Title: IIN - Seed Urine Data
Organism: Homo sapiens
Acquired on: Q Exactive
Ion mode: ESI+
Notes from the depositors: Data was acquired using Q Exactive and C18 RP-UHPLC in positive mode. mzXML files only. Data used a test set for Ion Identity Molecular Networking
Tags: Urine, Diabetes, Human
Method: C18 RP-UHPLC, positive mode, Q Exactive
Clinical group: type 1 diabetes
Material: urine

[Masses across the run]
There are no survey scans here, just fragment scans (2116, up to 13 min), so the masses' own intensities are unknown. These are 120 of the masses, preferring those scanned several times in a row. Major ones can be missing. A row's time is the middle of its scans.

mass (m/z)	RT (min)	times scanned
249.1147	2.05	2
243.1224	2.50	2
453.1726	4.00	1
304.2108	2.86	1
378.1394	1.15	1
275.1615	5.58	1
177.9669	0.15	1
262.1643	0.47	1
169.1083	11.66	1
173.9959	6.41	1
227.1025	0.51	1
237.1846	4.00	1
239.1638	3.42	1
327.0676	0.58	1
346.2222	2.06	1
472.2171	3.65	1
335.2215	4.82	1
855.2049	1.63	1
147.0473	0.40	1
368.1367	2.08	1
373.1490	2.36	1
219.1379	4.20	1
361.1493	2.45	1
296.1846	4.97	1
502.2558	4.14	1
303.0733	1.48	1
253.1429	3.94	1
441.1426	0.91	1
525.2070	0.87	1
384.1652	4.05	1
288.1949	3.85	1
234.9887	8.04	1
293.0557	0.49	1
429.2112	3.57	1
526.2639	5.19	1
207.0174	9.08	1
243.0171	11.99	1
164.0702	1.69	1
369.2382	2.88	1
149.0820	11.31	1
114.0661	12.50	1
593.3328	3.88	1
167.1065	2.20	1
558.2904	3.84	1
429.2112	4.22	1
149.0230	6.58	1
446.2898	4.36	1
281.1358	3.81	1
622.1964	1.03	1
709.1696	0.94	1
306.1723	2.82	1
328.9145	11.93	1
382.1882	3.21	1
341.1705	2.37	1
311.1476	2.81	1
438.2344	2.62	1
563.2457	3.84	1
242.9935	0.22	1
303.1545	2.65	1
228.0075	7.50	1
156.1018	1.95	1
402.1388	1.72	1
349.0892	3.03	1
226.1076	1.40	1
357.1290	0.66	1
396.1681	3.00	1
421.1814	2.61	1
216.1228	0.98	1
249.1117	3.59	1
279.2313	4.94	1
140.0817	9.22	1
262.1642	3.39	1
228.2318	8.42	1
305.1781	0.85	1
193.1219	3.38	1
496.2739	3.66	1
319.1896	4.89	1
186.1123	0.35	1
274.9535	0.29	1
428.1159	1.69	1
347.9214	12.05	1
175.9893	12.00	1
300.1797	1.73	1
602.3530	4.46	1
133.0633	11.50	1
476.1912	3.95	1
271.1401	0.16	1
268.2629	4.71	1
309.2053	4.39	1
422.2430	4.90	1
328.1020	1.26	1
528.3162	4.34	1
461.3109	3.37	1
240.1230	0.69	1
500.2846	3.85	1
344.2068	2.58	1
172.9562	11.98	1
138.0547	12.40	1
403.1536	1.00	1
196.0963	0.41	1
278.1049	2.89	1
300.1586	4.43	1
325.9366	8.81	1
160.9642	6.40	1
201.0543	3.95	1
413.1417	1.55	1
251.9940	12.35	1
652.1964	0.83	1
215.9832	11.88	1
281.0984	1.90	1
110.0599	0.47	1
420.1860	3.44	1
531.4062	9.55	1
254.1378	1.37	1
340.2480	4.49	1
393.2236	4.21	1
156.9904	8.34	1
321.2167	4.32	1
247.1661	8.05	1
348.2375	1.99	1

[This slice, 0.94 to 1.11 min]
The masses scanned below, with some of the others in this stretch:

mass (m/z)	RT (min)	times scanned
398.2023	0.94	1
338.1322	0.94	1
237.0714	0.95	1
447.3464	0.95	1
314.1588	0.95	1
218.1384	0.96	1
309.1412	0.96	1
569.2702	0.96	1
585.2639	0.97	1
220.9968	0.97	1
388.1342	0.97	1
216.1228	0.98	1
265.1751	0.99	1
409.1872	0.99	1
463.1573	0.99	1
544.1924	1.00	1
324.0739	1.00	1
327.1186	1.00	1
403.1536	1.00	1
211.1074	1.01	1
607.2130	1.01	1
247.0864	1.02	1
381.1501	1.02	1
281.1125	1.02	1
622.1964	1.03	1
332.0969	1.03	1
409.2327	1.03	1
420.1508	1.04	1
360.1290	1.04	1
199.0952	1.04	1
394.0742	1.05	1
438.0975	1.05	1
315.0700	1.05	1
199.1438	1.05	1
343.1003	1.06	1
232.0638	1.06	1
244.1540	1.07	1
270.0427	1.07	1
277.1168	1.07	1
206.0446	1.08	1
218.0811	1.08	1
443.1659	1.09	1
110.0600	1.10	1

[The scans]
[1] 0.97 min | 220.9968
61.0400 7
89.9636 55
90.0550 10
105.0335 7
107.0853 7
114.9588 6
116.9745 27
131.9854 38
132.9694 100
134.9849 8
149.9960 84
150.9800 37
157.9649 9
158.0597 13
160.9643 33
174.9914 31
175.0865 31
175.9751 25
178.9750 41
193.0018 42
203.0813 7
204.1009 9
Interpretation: Likely inorganic or metal-containing ion. (p = 0.80)

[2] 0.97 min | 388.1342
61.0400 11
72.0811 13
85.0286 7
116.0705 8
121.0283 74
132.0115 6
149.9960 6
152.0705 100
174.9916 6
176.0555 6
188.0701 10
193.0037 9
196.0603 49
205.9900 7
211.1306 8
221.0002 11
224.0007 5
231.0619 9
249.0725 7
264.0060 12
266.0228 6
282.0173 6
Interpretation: Best ion formula, uncertain: C15H22N3O9+. (p = 0.68).
Fragment ions:
72.0811: C4H10N+
85.0286: C4H5O2+
116.0705: C5H10NO2+
121.0283: C7H5O2+
152.0705: C8H10NO2+
176.0555: C6H10NO5+
188.0701: C11H10NO2+
196.0603: C9H10NO4+
231.0619: C8H11N2O6+
249.0725: C8H13N2O7+

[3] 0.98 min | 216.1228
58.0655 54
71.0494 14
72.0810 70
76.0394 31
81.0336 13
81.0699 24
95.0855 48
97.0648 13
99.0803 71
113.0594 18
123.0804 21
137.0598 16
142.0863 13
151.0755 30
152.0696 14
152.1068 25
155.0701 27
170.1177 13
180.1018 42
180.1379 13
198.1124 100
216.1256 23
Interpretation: Ion C10H18NO4+, likely [M+H]+ of C10H17NO4; structure open. (p = 0.94). Likely class: Carboxylic acids and derivatives.
Fragment ions:
58.0655: C3H8N+
71.0494: C4H7O+
72.0810: C4H10N+
76.0394: C2H6NO2+
81.0336: C5H5O+
81.0699: C6H9+
95.0855: C7H11+
97.0648: C6H9O+
99.0803: C6H11O+
113.0594: C6H9O2+
123.0804: C8H11O+ (C2H7NO3 lost)
137.0598: C8H9O2+
142.0863: C7H12NO2+ (C3H6O2 lost)
151.0755: C9H11O2+
152.0696: C8H10NO2+
152.1068: C9H14NO+ (CH2O2 + H2O lost)
155.0701: C8H11O3+ (C2H7NO lost)
170.1177: C9H16NO2+ (CH2O2 lost)
180.1018: C10H14NO2+ (2 H2O lost)
198.1124: C10H16NO3+ (H2O lost)

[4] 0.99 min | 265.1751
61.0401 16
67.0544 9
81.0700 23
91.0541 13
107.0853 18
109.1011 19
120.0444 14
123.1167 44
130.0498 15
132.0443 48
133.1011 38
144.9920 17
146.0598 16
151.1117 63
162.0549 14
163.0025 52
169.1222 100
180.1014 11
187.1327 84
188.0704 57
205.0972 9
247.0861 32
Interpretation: Formula candidates: C11H25N2O5+ 0.15. Small ions: 133.1011 C10H13+, 109.1011 C8H13+, 91.0541 C7H7+, 81.0700 C6H9+, 67.0544 C5H7+.

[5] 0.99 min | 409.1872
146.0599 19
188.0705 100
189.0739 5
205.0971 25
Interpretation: The ion is C22H25N4O4+. (p = 0.99). Likely class: Indoles and derivatives.
Fragment ions:
146.0599: C9H8NO+
188.0705: C11H10NO2+
205.0971: C11H13N2O2+

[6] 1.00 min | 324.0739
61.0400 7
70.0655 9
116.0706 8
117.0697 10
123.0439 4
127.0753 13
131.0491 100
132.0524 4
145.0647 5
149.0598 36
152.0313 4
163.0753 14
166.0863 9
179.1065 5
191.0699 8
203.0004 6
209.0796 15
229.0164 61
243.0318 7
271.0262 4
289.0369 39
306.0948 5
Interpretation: Ion C11H18NO8S+, likely [M+NH4]+ of C11H14O8S; structure open. (p = 0.93).
Candidates for C11H14O8S [M+NH4]+, with the chance of each:
4-hydroxy-5-(4-hydroxy-3-sulfooxyphenyl)pentanoic acid, O=C(O)CCC(O)Cc1ccc(O)c(OS(=O)(=O)O)c1 0.25
4-Hydroxy-5-(3',4'-dihydroxyphenyl)-valeric acid 4'-sulfate, O=C(O)CCC(O)Cc1ccc(OS(=O)(=O)O)c(O)c1 0.07
4-hydroxy-5-(dihydroxyphenyl)-valeric acid-O-sulphate, O=C(CCC(O)Cc1ccc(O)c(O)c1)OS(=O)(=O)O 0.03
other 0.65
Fragment ions:
117.0697: C9H9+
123.0439: C7H7O2+
127.0753: C7H11O2+
131.0491: C9H7O+
145.0647: C10H9O+
149.0598: C9H9O2+
163.0753: C10H11O2+
166.0863: C9H12NO2+
203.0004: C7H7O5S+
229.0164: C9H9O5S+
243.0318: C10H11O5S+
271.0262: C11H11O6S+ (2 H2O + NH3 lost)
289.0369: C11H13O7S+ (H2O + NH3 lost)

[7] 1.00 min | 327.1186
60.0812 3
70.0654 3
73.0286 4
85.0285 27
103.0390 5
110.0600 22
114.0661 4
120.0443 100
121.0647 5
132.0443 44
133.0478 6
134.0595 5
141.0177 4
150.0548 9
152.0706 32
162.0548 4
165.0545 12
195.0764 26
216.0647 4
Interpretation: Ion C14H19N2O7+, likely [M+H]+ of C14H18N2O7; structure open. (p = 0.95).
Fragment ions:
73.0286: C3H5O2+
85.0285: C4H5O2+
103.0390: C4H7O3+
110.0600: C6H8NO+
120.0443: C7H6NO+
121.0647: C8H9O+
132.0443: C8H6NO+
134.0595: C8H8NO+
150.0548: C8H8NO2+
152.0706: C8H10NO2+
165.0545: C9H9O3+
195.0764: C9H11N2O3+

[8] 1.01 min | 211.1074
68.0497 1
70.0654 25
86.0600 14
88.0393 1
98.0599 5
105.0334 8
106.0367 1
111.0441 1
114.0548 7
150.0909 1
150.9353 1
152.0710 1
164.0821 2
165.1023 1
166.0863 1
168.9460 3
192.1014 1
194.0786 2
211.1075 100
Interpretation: [M+H]+ of C10H14N2O3; a weak lead is Cyclic-Pro-hyp, O=C1C2CC(O)CN2C(=O)C2CCCN12 or something close to it. (p = 0.59). Likely class: Carboxylic acids and derivatives.
Fragment ions:
70.0654: C4H8N+
86.0600: C4H8NO+
88.0393: C3H6NO2+
98.0599: C5H8NO+
105.0334: C7H5O+
111.0441: C6H7O2+
114.0548: C5H8NO2+ (C5H7NO lost)
150.0909: C9H12NO+ (CH3NO2 lost)
211.1075: C10H15N2O3+ (precursor)

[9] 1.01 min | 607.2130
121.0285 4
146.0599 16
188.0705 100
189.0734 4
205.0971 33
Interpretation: Formula candidates: C28H35N2O13+ 0.28.

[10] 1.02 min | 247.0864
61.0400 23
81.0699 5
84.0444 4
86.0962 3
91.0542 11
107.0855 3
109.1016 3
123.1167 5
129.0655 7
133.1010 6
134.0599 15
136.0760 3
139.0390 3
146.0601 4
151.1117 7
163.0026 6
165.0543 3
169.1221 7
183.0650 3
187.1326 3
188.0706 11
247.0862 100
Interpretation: Best ion formula, uncertain: C16H11N2O+. This ion alone may not settle the call.

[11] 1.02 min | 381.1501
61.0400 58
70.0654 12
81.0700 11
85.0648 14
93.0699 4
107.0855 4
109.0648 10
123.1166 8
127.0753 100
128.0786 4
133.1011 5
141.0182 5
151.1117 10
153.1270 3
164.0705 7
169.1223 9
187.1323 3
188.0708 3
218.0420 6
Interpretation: Formula candidates: C14H25N2O10+ 0.67. The first would be C14H24N2O10 as [M+H]+. Assuming C14H25N2O10+: assigned product ions: 169.1223 C10H17O2+, 164.0705 C9H10NO2+, 151.1117 C10H15O+, 141.0182 C6H5O4+, 133.1011 C10H13+, 127.0753 C7H11O2+, 123.1166 C9H15+, 109.0648 C7H9O+, 85.0648 C5H9O+, 81.0700 C6H9+, 70.0654 C4H8N+.

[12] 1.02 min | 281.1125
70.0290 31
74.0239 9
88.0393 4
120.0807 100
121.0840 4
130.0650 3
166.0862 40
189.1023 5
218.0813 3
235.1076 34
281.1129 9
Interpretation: Tentatively beta-aspartyl-phenylalanine, NC(CC(=O)NC(Cc1ccccc1)C(=O)O)C(=O)O (C13H16N2O5, [M+H]+). (p = 0.62).
Candidates for C13H16N2O5 [M+H]+, with the chance of each:
beta-aspartyl-phenylalanine, NC(CC(=O)NC(Cc1ccccc1)C(=O)O)C(=O)O 0.62
Asp-Phe, NC(CC(=O)O)C(=O)NC(Cc1ccccc1)C(=O)O 0.05
other 0.33
Fragment ions:
70.0290: C3H4NO+
74.0239: C2H4NO2+
120.0807: C8H10N+
166.0862: C9H12NO2+
189.1023: C11H13N2O+ (C2H4O4 lost)
235.1076: C12H15N2O3+ (CH2O2 lost)
281.1129: C13H17N2O5+ (precursor)

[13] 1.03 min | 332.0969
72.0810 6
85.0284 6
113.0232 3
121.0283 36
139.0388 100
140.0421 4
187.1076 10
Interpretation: Ion C13H18NO9+, likely [M+NH4]+ of C13H14O9; structure open. (p = 0.97). Likely class: Organooxygen compounds.
Candidates for C13H14O9 [M+NH4]+, with the chance of each:
1-Salicylate glucuronide, O=C(O)c1ccccc1OC1OC(C(=O)O)C(O)C(O)C1O 0.24
Salicylacyl glucuronide, O=C(OC1OC(C(=O)O)C(O)C(O)C1O)c1ccccc1O 0.13
O=C(O)c1ccc(OC2OC(C(=O)O)C(O)C(O)C2O)cc1 0.05
other 0.58
Fragment ions:
85.0284: C4H5O2+
121.0283: C7H5O2+
139.0388: C7H7O3+

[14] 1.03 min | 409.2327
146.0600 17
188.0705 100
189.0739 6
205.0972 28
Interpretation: Formula candidates: C21H33N2O6+ 0.63. The first would be C21H32N2O6 as [M+H]+. Assuming C21H33N2O6+: peaks explained: 205.0972 C11H13N2O2+, 188.0705 C11H10NO2+, 146.0600 C9H8NO+.

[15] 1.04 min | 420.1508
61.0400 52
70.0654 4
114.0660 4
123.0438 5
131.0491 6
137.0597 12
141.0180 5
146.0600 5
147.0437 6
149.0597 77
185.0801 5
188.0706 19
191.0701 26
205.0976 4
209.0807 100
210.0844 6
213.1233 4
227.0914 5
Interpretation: Ion C17H26NO11+, likely [M+NH4]+ of C17H22O11; structure open. (p = 0.94).
Candidates for C17H22O11 [M+NH4]+, with the chance of each:
O=C(CCC(O)Cc1ccc(O)c(O)c1)OC1OC(C(=O)O)C(O)C(O)C1O 0.18
O=C(CCC(O)Cc1cc(O)cc(O)c1)OC1OC(C(=O)O)C(O)C(O)C1O 0.04
other 0.78
Fragment ions:
123.0438: C7H7O2+
131.0491: C9H7O+
137.0597: C8H9O2+
141.0180: C6H5O4+
147.0437: C9H7O2+
149.0597: C9H9O2+
185.0801: C9H13O4+
188.0706: C11H10NO2+
191.0701: C11H11O3+
209.0807: C11H13O4+
227.0914: C11H15O5+

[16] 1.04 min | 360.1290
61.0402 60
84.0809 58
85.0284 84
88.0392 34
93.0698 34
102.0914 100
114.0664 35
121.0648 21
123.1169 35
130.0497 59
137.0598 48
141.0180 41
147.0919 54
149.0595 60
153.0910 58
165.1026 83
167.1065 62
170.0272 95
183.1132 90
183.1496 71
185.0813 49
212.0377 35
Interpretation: Small ions: 165.1026 C9H13N2O+, 147.0919 C9H11N2+, 130.0497 C5H8NO3+, 123.1169 C9H15+, 121.0648 C8H9O+, 102.0914 C5H12NO+, 93.0698 C7H9+, 88.0392 C3H6NO2+, 85.0284 C4H5O2+, 84.0809 C5H10N+. Commonly read as 84.0809 (lysine or pipecolate immonium), though other structures fit.

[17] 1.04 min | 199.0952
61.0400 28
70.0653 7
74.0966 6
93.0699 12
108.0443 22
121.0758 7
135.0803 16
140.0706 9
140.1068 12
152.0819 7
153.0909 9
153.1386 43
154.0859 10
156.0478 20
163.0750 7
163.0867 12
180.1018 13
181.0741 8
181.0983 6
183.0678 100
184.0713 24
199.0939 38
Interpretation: The ion is C10H15O4+. This scan alone may not settle the call.

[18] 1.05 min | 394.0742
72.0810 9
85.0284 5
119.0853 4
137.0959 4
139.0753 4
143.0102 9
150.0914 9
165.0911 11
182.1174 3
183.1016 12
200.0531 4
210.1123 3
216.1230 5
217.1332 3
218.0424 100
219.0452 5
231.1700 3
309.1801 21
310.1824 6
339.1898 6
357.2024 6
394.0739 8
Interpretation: Formula candidates: C15H17NNaO10+ 0.16. Precursor loses C6H8O6 to 218.0424. Small ions: 150.0914 C9H12NO+, 72.0810 C4H10N+.

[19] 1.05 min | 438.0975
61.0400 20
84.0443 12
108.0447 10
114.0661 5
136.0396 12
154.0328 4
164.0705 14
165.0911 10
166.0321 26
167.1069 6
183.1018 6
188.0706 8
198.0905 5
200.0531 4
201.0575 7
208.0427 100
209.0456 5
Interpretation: Tentatively Deferitazole, COCCOCCOCCOc1cccc(C2=NC(C)(C(=O)O)CS2)c1O (C18H25NO7S, [M+K]+). (p = 0.58).
Candidates for C18H25NO7S [M+K]+, with the chance of each:
Deferitazole, COCCOCCOCCOc1cccc(C2=NC(C)(C(=O)O)CS2)c1O 0.58
other 0.42
Fragment ions:
84.0443: C4H6NO+
108.0447: C6H6NO+
136.0396: C7H6NO2+
164.0705: C9H10NO2+
165.0911: C10H13O2+
166.0321: C8H8NOS+
167.1069: C10H15O2+
183.1018: C10H15O3+
188.0706: C11H10NO2+
198.0905: C13H12NO+
201.0575: C9H13O3S+
208.0427: C10H10NO2S+

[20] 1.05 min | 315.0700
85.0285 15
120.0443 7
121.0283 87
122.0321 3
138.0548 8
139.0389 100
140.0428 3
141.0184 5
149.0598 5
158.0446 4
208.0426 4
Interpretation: Appears at about the same time as scan 13, and the two masses fit one molecule, C13H14O9, as [M+NH4]+ there and [M+H]+ here. That would make the ion C13H15O9+.
Candidates for C13H14O9 [M+H]+, with the chance of each:
1-Salicylate glucuronide, O=C(O)c1ccccc1OC1OC(C(=O)O)C(O)C(O)C1O 0.06
Salicylacyl glucuronide, O=C(OC1OC(C(=O)O)C(O)C(O)C1O)c1ccccc1O 0.04
other 0.90
Fragment ions:
85.0285: C4H5O2+
121.0283: C7H5O2+
139.0389: C7H7O3+
141.0184: C6H5O4+
149.0598: C9H9O2+

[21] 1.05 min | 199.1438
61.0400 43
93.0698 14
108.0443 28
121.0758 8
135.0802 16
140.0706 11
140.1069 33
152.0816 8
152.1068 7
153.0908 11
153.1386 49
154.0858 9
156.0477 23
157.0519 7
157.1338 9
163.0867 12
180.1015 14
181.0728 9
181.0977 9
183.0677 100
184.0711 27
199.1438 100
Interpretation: Ion C10H19N2O2+, likely [M+H]+ of C10H18N2O2; structure open. (p = 0.74).
Fragment ions:
93.0698: C7H9+
108.0443: C6H6NO+
121.0758: C7H9N2+
135.0802: C9H11O+
140.0706: C7H10NO2+ (C3H9N lost)
140.1069: C8H14NO+ (C2H5NO lost)
152.1068: C9H14NO+ (CH5NO lost)
153.0908: C9H13O2+ (CH6N2 lost)
153.1386: C9H17N2+ (CH2O2 lost)
154.0858: C8H12NO2+ (C2H7N lost)
157.1338: C8H17N2O+ (C2H2O lost)
199.1438: C10H19N2O2+ (precursor)

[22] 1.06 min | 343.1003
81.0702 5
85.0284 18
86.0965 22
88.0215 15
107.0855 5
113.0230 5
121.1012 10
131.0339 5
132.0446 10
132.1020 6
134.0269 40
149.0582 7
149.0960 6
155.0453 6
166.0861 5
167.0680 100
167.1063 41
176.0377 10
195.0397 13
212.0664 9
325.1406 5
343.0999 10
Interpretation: Formula candidates: C14H14F3N4O3+ 0.09. Precursor loses C6H8O6 to 167.0680. Small ions: 155.0453 C6H7N2O3+, 149.0960 C10H13O+, 132.1020 C6H14NO2+, 121.1012 C9H13+, 113.0230 C5H5O3+, 86.0965 C5H12N+, 85.0284 C4H5O2+, 81.0702 C6H9+. Commonly read as 86.0965 (leucine or isoleucine immonium), though other structures fit.

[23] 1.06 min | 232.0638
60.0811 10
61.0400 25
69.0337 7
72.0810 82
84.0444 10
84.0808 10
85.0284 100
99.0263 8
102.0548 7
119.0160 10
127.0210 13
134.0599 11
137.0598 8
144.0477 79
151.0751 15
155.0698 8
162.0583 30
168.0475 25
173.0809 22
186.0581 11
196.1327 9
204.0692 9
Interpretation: The ion is C9H14NO4S+. (p = 0.93).
Candidates for C9H15NO5S [M+H-H2O]+, with the chance of each:
CC(=O)NC(CSCC(C)C(=O)O)C(=O)O 0.07
CC(=O)NC(CSCCCC(=O)O)C(=O)O (in silico) 0.03
other 0.90
Fragment ions:
60.0811: C3H10N+
69.0337: C4H5O+
72.0810: C4H10N+
84.0444: C4H6NO+
84.0808: C5H10N+
85.0284: C4H5O2+
99.0263: C5H7S+
102.0548: C4H8NO2+
119.0160: C4H7O2S+
127.0210: C6H7OS+
134.0599: C8H8NO+
137.0598: C8H9O2+ (CH5NO2S lost)
144.0477: C6H10NOS+ (C3H4O3 lost)
151.0751: C9H11O2+ (H3NO2S lost)
155.0698: C8H11O3+ (CH3NOS lost)
162.0583: C6H12NO2S+ (C3H2O2 lost)
168.0475: C8H10NOS+ (CH2O2 + H2O lost)
173.0809: C8H13O4+ (CHNS lost)
186.0581: C8H12NO2S+ (CH2O2 lost)
204.0692: C8H14NO3S+ (CO lost)

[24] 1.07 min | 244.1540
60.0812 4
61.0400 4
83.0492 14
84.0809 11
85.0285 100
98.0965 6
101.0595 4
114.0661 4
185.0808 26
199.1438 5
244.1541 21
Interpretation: Fragments are those of a acylcarnitine. Mass fits CAR 5:1, C12H21NO4, as [M+H]+.
Fragment ions:
60.0812: C3H10N+
83.0492: C5H7O+
84.0809: C5H10N+
85.0285: C4H5O2+
98.0965: C6H12N+
101.0595: C5H9O2+
185.0808: C9H13O4+ (C3H9N lost)
244.1541: C12H22NO4+ (precursor)

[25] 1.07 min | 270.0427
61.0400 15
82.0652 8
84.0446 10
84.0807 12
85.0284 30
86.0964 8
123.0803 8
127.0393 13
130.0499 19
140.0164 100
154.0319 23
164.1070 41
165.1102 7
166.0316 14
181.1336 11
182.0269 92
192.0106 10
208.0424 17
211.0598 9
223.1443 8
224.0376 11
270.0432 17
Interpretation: Ion C11H12NO5S+, likely [M+H]+ of C11H11NO5S; structure open. (p = 0.91). Likely class: Benzene and substituted derivatives.
Candidates for C11H11NO5S [M+H]+, with the chance of each:
3-(5-acetamido-2-hydroxyphenyl)sulfanyl-2-oxopropanoic acid, CC(=O)Nc1ccc(O)c(SCC(=O)C(=O)O)c1 0.51
other 0.49
Fragment ions:
82.0652: C5H8N+
84.0446: C4H6NO+
85.0284: C4H5O2+
123.0803: C8H11O+
127.0393: C6H7O3+
130.0499: C5H8NO3+
140.0164: C6H6NOS+
154.0319: C7H8NOS+
166.0316: C8H8NOS+
182.0269: C8H8NO2S+ (C3H4O3 lost)
192.0106: C9H6NO2S+ (C2H6O3 lost)
208.0424: C10H10NO2S+ (CH2O3 lost)
211.0598: C10H11O5+ (CHNS lost)
224.0376: C10H10NO3S+ (CH2O2 lost)
270.0432: C11H12NO5S+ (precursor)

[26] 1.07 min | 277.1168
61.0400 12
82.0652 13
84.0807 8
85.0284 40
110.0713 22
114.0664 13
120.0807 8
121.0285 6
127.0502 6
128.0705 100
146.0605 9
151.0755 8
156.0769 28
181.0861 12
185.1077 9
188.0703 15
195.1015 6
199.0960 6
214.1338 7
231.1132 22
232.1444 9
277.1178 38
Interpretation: Best ion formula, uncertain: C14H17N2O4+. (p = 0.83).
Fragment ions:
82.0652: C5H8N+
84.0807: C5H10N+
85.0284: C4H5O2+
120.0807: C8H10N+
121.0285: C7H5O2+
127.0502: C5H7N2O2+
128.0705: C6H10NO2+
146.0605: C9H8NO+
151.0755: C9H11O2+
181.0861: C10H13O3+ (C4H4N2O lost)
185.1077: C12H13N2+ (C2H4O4 lost)
188.0703: C11H10NO2+ (C3H7NO2 lost)
195.1015: C11H15O3+ (C3H2N2O lost)
199.0960: C10H15O4+ (C4H2N2 lost)
231.1132: C13H15N2O2+ (CH2O2 lost)
277.1178: C14H17N2O4+ (precursor)

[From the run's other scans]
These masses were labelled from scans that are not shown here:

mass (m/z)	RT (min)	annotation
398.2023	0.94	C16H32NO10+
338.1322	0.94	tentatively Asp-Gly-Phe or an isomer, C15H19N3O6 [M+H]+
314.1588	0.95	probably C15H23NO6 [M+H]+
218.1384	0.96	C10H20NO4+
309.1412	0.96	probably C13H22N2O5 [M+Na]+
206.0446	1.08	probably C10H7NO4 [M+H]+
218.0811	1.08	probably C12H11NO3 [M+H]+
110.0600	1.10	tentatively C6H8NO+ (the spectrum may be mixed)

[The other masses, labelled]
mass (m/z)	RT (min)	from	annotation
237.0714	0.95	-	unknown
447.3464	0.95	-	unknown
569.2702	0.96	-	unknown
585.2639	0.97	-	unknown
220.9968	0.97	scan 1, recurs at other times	probably an inorganic or metal-containing ion (perhaps background, or a peak's tail)
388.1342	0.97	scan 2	tentatively C15H22N3O9+
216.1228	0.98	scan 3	probably C10H17NO4 [M+H]+
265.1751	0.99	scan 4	unknown
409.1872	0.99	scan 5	C22H25N4O4+
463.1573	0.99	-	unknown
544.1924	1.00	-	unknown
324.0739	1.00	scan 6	probably C11H14O8S [M+NH4]+
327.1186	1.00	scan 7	probably C14H18N2O7 [M+H]+
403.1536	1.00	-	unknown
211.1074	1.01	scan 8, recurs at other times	tentatively Cyclic-Pro-hyp or an isomer, C10H14N2O3 [M+H]+ (perhaps background, or a peak's tail)
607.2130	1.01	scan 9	unknown
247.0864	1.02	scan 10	tentatively C16H11N2O+
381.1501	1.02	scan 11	unknown
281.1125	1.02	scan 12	tentatively beta-aspartyl-phenylalanine, C13H16N2O5 [M+H]+
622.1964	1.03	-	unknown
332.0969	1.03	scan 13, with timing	probably [M+NH4]+ of the molecule that gives 315.0700 (C13H14O9)
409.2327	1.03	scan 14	unknown
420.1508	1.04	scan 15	probably C17H22O11 [M+NH4]+
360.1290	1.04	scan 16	unknown
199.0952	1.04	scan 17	probably C10H15O4+
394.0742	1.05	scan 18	unknown
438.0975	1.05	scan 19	tentatively Deferitazole, C18H25NO7S [M+K]+, usually a lab contaminant
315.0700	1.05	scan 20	probably C13H14O9 [M+H]+
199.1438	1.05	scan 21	probably C10H18N2O2 [M+H]+
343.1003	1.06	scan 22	unknown
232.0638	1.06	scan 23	C9H14NO4S+
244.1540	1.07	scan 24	CAR 5:1, C12H21NO4 [M+H]+
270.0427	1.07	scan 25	probably C11H11NO5S [M+H]+
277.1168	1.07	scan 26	tentatively C14H17N2O4+
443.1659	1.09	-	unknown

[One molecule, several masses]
- At 1.05 min, 2 masses probably come from one molecule, C13H14O9: 315.0700 [M+H]+ and 332.0969 [M+NH4]+.